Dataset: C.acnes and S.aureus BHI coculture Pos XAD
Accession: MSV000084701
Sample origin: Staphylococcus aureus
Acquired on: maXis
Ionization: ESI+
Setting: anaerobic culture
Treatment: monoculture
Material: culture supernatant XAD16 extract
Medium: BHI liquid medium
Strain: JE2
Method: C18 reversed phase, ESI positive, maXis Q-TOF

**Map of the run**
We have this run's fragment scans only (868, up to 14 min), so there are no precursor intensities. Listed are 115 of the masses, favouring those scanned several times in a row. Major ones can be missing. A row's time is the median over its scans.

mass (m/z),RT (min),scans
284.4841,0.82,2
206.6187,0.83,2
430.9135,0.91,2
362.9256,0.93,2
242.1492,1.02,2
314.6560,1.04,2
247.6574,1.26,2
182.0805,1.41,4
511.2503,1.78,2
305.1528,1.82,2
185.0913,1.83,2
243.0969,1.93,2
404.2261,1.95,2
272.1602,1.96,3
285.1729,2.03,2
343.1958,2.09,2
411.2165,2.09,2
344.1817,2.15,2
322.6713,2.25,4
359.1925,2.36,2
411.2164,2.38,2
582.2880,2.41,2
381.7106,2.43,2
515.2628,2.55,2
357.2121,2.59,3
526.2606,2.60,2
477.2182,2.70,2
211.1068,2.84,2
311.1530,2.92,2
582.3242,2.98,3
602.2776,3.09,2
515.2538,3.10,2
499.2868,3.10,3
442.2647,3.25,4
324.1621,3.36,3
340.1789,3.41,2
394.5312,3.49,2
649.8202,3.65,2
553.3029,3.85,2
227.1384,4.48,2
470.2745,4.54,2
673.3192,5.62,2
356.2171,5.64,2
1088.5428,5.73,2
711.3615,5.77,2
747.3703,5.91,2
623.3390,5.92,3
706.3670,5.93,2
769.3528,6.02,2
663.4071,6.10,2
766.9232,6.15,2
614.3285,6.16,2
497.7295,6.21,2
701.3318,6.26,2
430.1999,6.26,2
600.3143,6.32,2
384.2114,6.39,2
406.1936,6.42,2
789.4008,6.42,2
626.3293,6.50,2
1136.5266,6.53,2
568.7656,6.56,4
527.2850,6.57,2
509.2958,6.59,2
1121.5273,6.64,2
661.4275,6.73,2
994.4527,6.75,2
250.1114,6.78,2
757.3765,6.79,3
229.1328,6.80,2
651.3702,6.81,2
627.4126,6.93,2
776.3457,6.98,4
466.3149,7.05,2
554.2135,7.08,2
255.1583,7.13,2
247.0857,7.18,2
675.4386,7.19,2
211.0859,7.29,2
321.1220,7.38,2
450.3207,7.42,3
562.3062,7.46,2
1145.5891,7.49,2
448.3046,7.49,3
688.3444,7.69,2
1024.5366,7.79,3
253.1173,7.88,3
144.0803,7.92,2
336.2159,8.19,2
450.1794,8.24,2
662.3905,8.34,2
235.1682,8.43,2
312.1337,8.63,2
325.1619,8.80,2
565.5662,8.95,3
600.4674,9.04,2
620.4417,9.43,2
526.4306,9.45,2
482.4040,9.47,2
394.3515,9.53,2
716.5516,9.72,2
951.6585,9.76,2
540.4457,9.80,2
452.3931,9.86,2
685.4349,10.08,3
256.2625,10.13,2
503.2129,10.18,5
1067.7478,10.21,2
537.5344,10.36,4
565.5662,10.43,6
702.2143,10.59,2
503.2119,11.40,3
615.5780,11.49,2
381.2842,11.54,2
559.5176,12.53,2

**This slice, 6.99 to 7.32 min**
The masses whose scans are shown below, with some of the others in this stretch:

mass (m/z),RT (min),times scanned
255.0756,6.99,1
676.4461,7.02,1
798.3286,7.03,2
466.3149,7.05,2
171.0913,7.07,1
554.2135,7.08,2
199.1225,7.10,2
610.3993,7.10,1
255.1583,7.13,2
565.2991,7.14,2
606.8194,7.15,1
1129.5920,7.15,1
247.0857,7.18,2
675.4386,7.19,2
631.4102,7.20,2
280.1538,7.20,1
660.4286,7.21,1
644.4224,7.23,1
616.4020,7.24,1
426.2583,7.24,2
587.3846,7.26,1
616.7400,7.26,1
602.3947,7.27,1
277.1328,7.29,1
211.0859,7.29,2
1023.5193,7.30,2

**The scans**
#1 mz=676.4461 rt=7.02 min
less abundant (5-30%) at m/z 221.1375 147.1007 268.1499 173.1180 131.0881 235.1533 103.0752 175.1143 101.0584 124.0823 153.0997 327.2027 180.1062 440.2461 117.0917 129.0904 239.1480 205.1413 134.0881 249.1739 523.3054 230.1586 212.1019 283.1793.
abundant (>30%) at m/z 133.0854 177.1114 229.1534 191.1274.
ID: Low-mass fragments fit 147.1007 C7H15O3+, 133.0854 C6H13O3+, 129.0904 C7H13O2+, 103.0752 C5H11O2+. Often a marker: 133.0854 (polyethylene glycol unit); isomers are possible.

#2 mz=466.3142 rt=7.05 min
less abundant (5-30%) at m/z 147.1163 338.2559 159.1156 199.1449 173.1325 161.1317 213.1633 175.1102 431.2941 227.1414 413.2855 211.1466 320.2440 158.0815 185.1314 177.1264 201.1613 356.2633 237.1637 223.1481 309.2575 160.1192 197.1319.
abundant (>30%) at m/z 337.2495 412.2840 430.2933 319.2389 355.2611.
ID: The ion is C26H44NO6+. (p = 1.00). Class: Steroids and steroid derivatives.
Fragment ions:
147.1163: C11H15+
158.0815: C7H12NO3+
159.1156: C12H15+
161.1317: C12H17+
173.1325: C13H17+
175.1102: C12H15O+
177.1264: C12H17O+
185.1314: C14H17+
197.1319: C15H17+
211.1466: C16H19+
213.1633: C16H21+
223.1481: C17H19+
227.1414: C16H19O+
237.1637: C18H21+
309.2575: C23H33+
355.2611: C24H35O2+
412.2840: C26H38NO3+
430.2933: C26H40NO4+

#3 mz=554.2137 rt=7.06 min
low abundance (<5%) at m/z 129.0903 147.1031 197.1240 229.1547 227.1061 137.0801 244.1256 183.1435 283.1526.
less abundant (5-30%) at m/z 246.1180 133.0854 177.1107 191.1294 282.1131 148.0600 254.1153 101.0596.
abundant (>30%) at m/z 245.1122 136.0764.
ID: Best ion formula, uncertain: C28H32N3O9+. (p = 0.74).
Fragment ions:
101.0596: C5H9O2+
129.0903: C7H13O2+
133.0854: C6H13O3+
148.0600: C5H10NO4+
177.1107: C8H17O4+
227.1061: C15H15O2+
229.1547: C11H21N2O3+
245.1122: C10H17N2O5+

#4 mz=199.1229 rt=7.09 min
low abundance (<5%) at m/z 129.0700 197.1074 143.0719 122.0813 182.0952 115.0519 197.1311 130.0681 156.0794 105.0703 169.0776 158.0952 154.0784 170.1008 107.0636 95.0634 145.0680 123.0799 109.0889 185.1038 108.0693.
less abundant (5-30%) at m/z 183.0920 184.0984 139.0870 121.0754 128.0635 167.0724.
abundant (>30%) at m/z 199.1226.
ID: Ion C13H15N2+, likely [M+H]+ of C13H14N2; structure open. A better scan would help confirm this. (p = 0.82).
Fragment ions:
105.0703: C8H9+
121.0754: C7H9N2+
129.0700: C10H9+
143.0719: C10H9N+•
156.0794: C11H10N+
158.0952: C11H12N+
167.0724: C12H9N+•
182.0952: C13H12N+
183.0920: C12H11N2+
184.0984: C12H12N2+•
199.1226: C13H15N2+ precursor

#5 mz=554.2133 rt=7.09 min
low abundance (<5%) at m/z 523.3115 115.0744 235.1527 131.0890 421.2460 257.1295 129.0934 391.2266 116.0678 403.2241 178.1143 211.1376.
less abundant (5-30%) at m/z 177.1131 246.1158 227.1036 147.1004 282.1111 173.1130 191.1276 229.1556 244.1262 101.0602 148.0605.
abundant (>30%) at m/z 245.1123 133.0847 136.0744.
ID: Ion C28H32N3O9+, likely [M+H]+ of C28H31N3O9; structure open. (p = 0.71).
Fragment ions:
101.0602: C5H9O2+
115.0744: C6H11O2+
133.0847: C6H13O3+
136.0744: C8H10NO+
147.1004: C7H15O3+
148.0605: C5H10NO4+
191.1276: C9H19O4+
227.1036: C13H13N3O+•
235.1527: C11H23O5+
245.1123: C10H17N2O5+
282.1111: C17H16NO3+
391.2266: C26H31O3+

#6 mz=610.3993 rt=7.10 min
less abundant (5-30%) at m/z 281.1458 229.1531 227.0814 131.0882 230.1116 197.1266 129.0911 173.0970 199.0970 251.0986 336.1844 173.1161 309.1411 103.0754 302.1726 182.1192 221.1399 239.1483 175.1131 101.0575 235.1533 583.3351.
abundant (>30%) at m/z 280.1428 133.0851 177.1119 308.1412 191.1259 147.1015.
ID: Low-mass fragments fit 147.1015 C7H15O3+, 133.0851 C6H13O3+, 129.0911 C7H13O2+, 103.0754 C5H11O2+. Often a marker: 133.0851 (polyethylene glycol unit); isomers are possible.

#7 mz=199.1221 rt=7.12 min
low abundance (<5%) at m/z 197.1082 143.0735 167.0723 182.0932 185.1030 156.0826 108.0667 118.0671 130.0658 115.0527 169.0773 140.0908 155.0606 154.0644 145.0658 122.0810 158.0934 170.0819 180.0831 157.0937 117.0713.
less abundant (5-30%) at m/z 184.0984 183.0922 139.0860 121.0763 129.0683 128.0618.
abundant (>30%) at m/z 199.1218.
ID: The ion is C13H15N2+. A better scan would help confirm this.

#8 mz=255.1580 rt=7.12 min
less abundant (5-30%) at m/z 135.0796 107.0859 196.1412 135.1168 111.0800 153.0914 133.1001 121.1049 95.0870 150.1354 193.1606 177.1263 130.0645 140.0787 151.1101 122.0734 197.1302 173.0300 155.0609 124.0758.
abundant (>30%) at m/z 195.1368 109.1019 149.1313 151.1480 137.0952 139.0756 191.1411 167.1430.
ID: Ion C14H23O4+, likely [M+H]+ of C14H22O4; structure open. (p = 0.87).
Fragment ions:
107.0859: C8H11+
111.0800: C7H11O+
133.1001: C10H13+
135.0796: C9H11O+
135.1168: C10H15+
137.0952: C9H13O+
139.0756: C8H11O2+
149.1313: C11H17+
151.1480: C11H19+
153.0914: C9H13O2+
167.1430: C11H19O+
177.1263: C12H17O+
195.1368: C12H19O2+

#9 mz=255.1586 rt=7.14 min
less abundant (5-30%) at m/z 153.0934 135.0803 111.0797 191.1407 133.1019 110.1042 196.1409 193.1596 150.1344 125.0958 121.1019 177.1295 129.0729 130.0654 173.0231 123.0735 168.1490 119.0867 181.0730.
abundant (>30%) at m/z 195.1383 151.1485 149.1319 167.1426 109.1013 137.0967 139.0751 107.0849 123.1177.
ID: The ion is C14H23O4+. A better scan would help confirm this. (p = 0.97).
Fragment ions:
107.0849: C8H11+
109.1013: C8H13+
111.0797: C7H11O+
125.0958: C8H13O+
135.0803: C9H11O+
139.0751: C8H11O2+
149.1319: C11H17+
151.1485: C11H19+
167.1426: C11H19O+

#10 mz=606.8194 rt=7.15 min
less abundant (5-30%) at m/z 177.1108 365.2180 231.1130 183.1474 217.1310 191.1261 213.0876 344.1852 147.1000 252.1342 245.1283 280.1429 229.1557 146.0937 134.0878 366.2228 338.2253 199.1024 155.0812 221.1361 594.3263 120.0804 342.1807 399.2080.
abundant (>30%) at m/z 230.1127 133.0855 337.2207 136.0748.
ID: Low-mass fragments fit 155.0812 C7H11N2O2+, 133.0855 C6H13O3+, 120.0804 C8H10N+. Often a marker: 133.0855 (polyethylene glycol unit); isomers are possible.

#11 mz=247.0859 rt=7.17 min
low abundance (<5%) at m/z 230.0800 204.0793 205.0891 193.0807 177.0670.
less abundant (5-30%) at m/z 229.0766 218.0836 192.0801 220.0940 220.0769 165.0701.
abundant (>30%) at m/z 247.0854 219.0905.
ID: Ion C16H11N2O+, likely [M+H]+ of C16H10N2O; structure open. A better scan would help confirm this. (p = 0.90).
Fragment ions:
165.0701: C13H9+
192.0801: C14H10N+
204.0793: C15H10N+
218.0836: C15H10N2+•
219.0905: C15H11N2+
247.0854: C16H11N2O+ precursor

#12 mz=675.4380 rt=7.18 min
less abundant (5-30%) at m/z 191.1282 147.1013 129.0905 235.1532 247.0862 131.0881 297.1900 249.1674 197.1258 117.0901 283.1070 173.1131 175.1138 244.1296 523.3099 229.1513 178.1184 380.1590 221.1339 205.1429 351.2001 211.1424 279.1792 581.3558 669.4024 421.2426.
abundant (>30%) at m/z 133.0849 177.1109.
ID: Low-mass fragments fit 147.1013 C7H15O3+, 129.0905 C7H13O2+.

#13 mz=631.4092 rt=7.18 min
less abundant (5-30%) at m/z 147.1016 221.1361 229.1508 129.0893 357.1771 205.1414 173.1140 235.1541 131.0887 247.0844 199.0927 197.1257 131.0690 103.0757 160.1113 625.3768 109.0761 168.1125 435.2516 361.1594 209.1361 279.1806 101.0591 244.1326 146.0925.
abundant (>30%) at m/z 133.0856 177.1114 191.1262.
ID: Low-mass fragments fit 168.1125 C8H14N3O+, 160.1113 C11H14N+, 147.1016 C7H15O3+, 133.0856 C6H13O3+, 109.0761 C6H9N2+, 101.0591 C5H9O2+. Often a marker: 133.0856 (polyethylene glycol unit); isomers are possible.

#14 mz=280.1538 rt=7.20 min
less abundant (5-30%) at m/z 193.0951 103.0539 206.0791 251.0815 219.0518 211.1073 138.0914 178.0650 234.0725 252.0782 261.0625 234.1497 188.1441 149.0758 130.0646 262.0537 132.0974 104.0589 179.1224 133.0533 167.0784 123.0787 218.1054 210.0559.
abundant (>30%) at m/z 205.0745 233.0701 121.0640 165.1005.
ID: Best ion formula, uncertain: C15H22NO4+.

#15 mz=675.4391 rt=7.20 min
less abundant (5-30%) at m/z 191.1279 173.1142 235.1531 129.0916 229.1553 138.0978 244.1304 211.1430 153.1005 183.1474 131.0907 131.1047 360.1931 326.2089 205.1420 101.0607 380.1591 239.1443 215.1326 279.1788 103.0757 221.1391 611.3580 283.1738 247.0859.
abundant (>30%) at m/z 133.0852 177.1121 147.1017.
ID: Low-mass fragments fit 133.0852 C6H13O3+. Often a marker: 133.0852 (polyethylene glycol unit); isomers are possible.

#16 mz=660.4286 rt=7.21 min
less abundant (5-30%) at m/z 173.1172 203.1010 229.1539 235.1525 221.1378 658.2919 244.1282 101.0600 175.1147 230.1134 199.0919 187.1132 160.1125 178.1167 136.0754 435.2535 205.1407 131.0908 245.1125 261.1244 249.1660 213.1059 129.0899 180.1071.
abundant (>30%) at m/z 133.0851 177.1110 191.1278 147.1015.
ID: Low-mass fragments fit 173.1172 C9H17O3+, 147.1015 C7H15O3+, 136.0754 C8H10NO+, 133.0851 C6H13O3+, 101.0600 C5H9O2+. Often a marker: 133.0851 (polyethylene glycol unit); isomers are possible.

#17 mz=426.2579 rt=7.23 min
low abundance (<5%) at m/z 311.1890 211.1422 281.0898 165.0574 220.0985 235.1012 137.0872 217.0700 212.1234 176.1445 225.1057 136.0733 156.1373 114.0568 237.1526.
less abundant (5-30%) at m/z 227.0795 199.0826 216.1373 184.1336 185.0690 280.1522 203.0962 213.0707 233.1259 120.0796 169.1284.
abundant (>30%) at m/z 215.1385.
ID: Best ion formula, uncertain: C21H36N3O6+. A better scan would help confirm this. (p = 0.69).
Fragment ions:
120.0796: C8H10N+
199.0826: C9H13NO4+•
215.1385: C10H19N2O3+
216.1373: C14H18NO+

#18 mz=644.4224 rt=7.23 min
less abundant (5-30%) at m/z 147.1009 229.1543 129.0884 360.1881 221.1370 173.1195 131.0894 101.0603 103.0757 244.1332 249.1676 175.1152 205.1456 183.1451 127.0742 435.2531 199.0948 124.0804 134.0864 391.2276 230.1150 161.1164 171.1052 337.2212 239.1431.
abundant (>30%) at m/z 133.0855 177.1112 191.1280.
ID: Best ion formula, uncertain: C30H62NO13+. The call may need more than this one scan. (p = 0.60).
Fragment ions:
101.0603: C5H9O2+
103.0757: C5H11O2+
127.0742: C7H11O2+
133.0855: C6H13O3+
147.1009: C7H15O3+
161.1164: C8H17O3+
173.1195: C12H15N+•
177.1112: C8H17O4+
191.1280: C9H19O4+
199.0948: C10H15O4+
205.1456: C13H19NO+•
221.1370: C10H21O5+
239.1431: C17H19O+
244.1332: C15H18NO2+
337.2212: C16H33O7+
Possible structures for C30H58O13 [M+NH4]+ (probability):
CCCCCCCCCC(=O)OCCOCCOCCOCCOCCOCCOCCOCCOCCOCC(=O)O (0.42)
not listed (0.58)

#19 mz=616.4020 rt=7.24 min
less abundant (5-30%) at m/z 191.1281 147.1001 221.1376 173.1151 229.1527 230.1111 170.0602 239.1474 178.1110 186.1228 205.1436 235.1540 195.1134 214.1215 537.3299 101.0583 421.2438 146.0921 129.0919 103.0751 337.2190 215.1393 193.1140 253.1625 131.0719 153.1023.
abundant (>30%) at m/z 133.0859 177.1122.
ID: Low-mass fragments fit 153.1023 C8H13N2O+, 146.0921 C5H12N3O2+, 133.0859 C6H13O3+, 103.0751 C5H11O2+. Often a marker: 133.0859 (polyethylene glycol unit); isomers are possible.

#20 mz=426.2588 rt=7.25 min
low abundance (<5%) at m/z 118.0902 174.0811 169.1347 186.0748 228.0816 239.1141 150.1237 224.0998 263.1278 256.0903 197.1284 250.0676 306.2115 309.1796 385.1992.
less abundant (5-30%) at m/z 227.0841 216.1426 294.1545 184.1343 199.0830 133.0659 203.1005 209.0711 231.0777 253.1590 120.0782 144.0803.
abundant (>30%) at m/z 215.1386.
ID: Best ion formula, uncertain: C21H36N3O6+. A better scan would help confirm this. (p = 0.69).
Fragment ions:
144.0803: C10H10N+
150.1237: C5H16N3O2+
186.0748: C8H12NO4+
197.1284: C10H17N2O2+
199.0830: C9H13NO4+•
209.0711: C13H9N2O+
215.1386: C10H19N2O3+
227.0841: C18H11+
263.1278: C15H19O4+

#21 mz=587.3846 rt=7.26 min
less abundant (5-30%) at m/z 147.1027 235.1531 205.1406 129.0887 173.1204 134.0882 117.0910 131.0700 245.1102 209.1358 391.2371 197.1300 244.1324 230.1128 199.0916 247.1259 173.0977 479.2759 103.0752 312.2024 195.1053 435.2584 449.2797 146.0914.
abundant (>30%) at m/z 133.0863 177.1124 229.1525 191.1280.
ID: Low-mass fragments fit 146.0914 C5H12N3O2+, 131.0700 C6H11O3+, 117.0910 C6H13O2+, 103.0752 C5H11O2+.

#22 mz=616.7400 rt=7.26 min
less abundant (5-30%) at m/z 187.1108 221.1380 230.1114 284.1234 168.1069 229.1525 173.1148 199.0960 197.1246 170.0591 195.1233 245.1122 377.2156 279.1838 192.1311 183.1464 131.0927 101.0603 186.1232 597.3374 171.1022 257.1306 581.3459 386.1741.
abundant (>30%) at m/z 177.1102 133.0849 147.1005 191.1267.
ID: No annotation.

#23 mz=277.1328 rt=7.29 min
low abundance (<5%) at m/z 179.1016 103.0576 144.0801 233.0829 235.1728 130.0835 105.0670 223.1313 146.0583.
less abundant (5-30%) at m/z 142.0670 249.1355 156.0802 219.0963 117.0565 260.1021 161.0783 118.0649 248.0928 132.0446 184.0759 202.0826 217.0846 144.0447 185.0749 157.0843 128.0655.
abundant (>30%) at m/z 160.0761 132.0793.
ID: Low-mass fragments fit 156.0802 C11H10N+, 118.0649 C8H8N+.

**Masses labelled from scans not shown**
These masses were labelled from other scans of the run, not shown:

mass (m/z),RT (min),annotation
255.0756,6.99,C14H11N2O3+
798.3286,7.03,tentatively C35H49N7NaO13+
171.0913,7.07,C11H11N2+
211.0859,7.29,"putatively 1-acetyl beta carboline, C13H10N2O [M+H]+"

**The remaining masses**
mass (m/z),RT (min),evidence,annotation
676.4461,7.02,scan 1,unlabelled
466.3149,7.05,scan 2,C26H44NO6+
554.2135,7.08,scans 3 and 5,probably C28H31N3O9 [M+H]+
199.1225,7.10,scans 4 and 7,probably C13H14N2 [M+H]+
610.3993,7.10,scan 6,unlabelled
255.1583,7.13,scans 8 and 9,probably C14H22O4 [M+H]+
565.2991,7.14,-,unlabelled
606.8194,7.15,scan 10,unlabelled
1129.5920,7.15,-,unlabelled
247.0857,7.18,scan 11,probably C16H10N2O [M+H]+
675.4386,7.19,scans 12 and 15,unlabelled
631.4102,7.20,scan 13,unlabelled
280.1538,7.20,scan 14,tentatively C15H22NO4+
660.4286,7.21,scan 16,unlabelled
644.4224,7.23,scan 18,tentatively C30H62NO13+
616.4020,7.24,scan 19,unlabelled
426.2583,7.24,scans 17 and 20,tentatively C21H36N3O6+
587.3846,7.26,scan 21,unlabelled
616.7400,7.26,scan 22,unlabelled
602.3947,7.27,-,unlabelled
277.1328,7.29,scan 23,unlabelled
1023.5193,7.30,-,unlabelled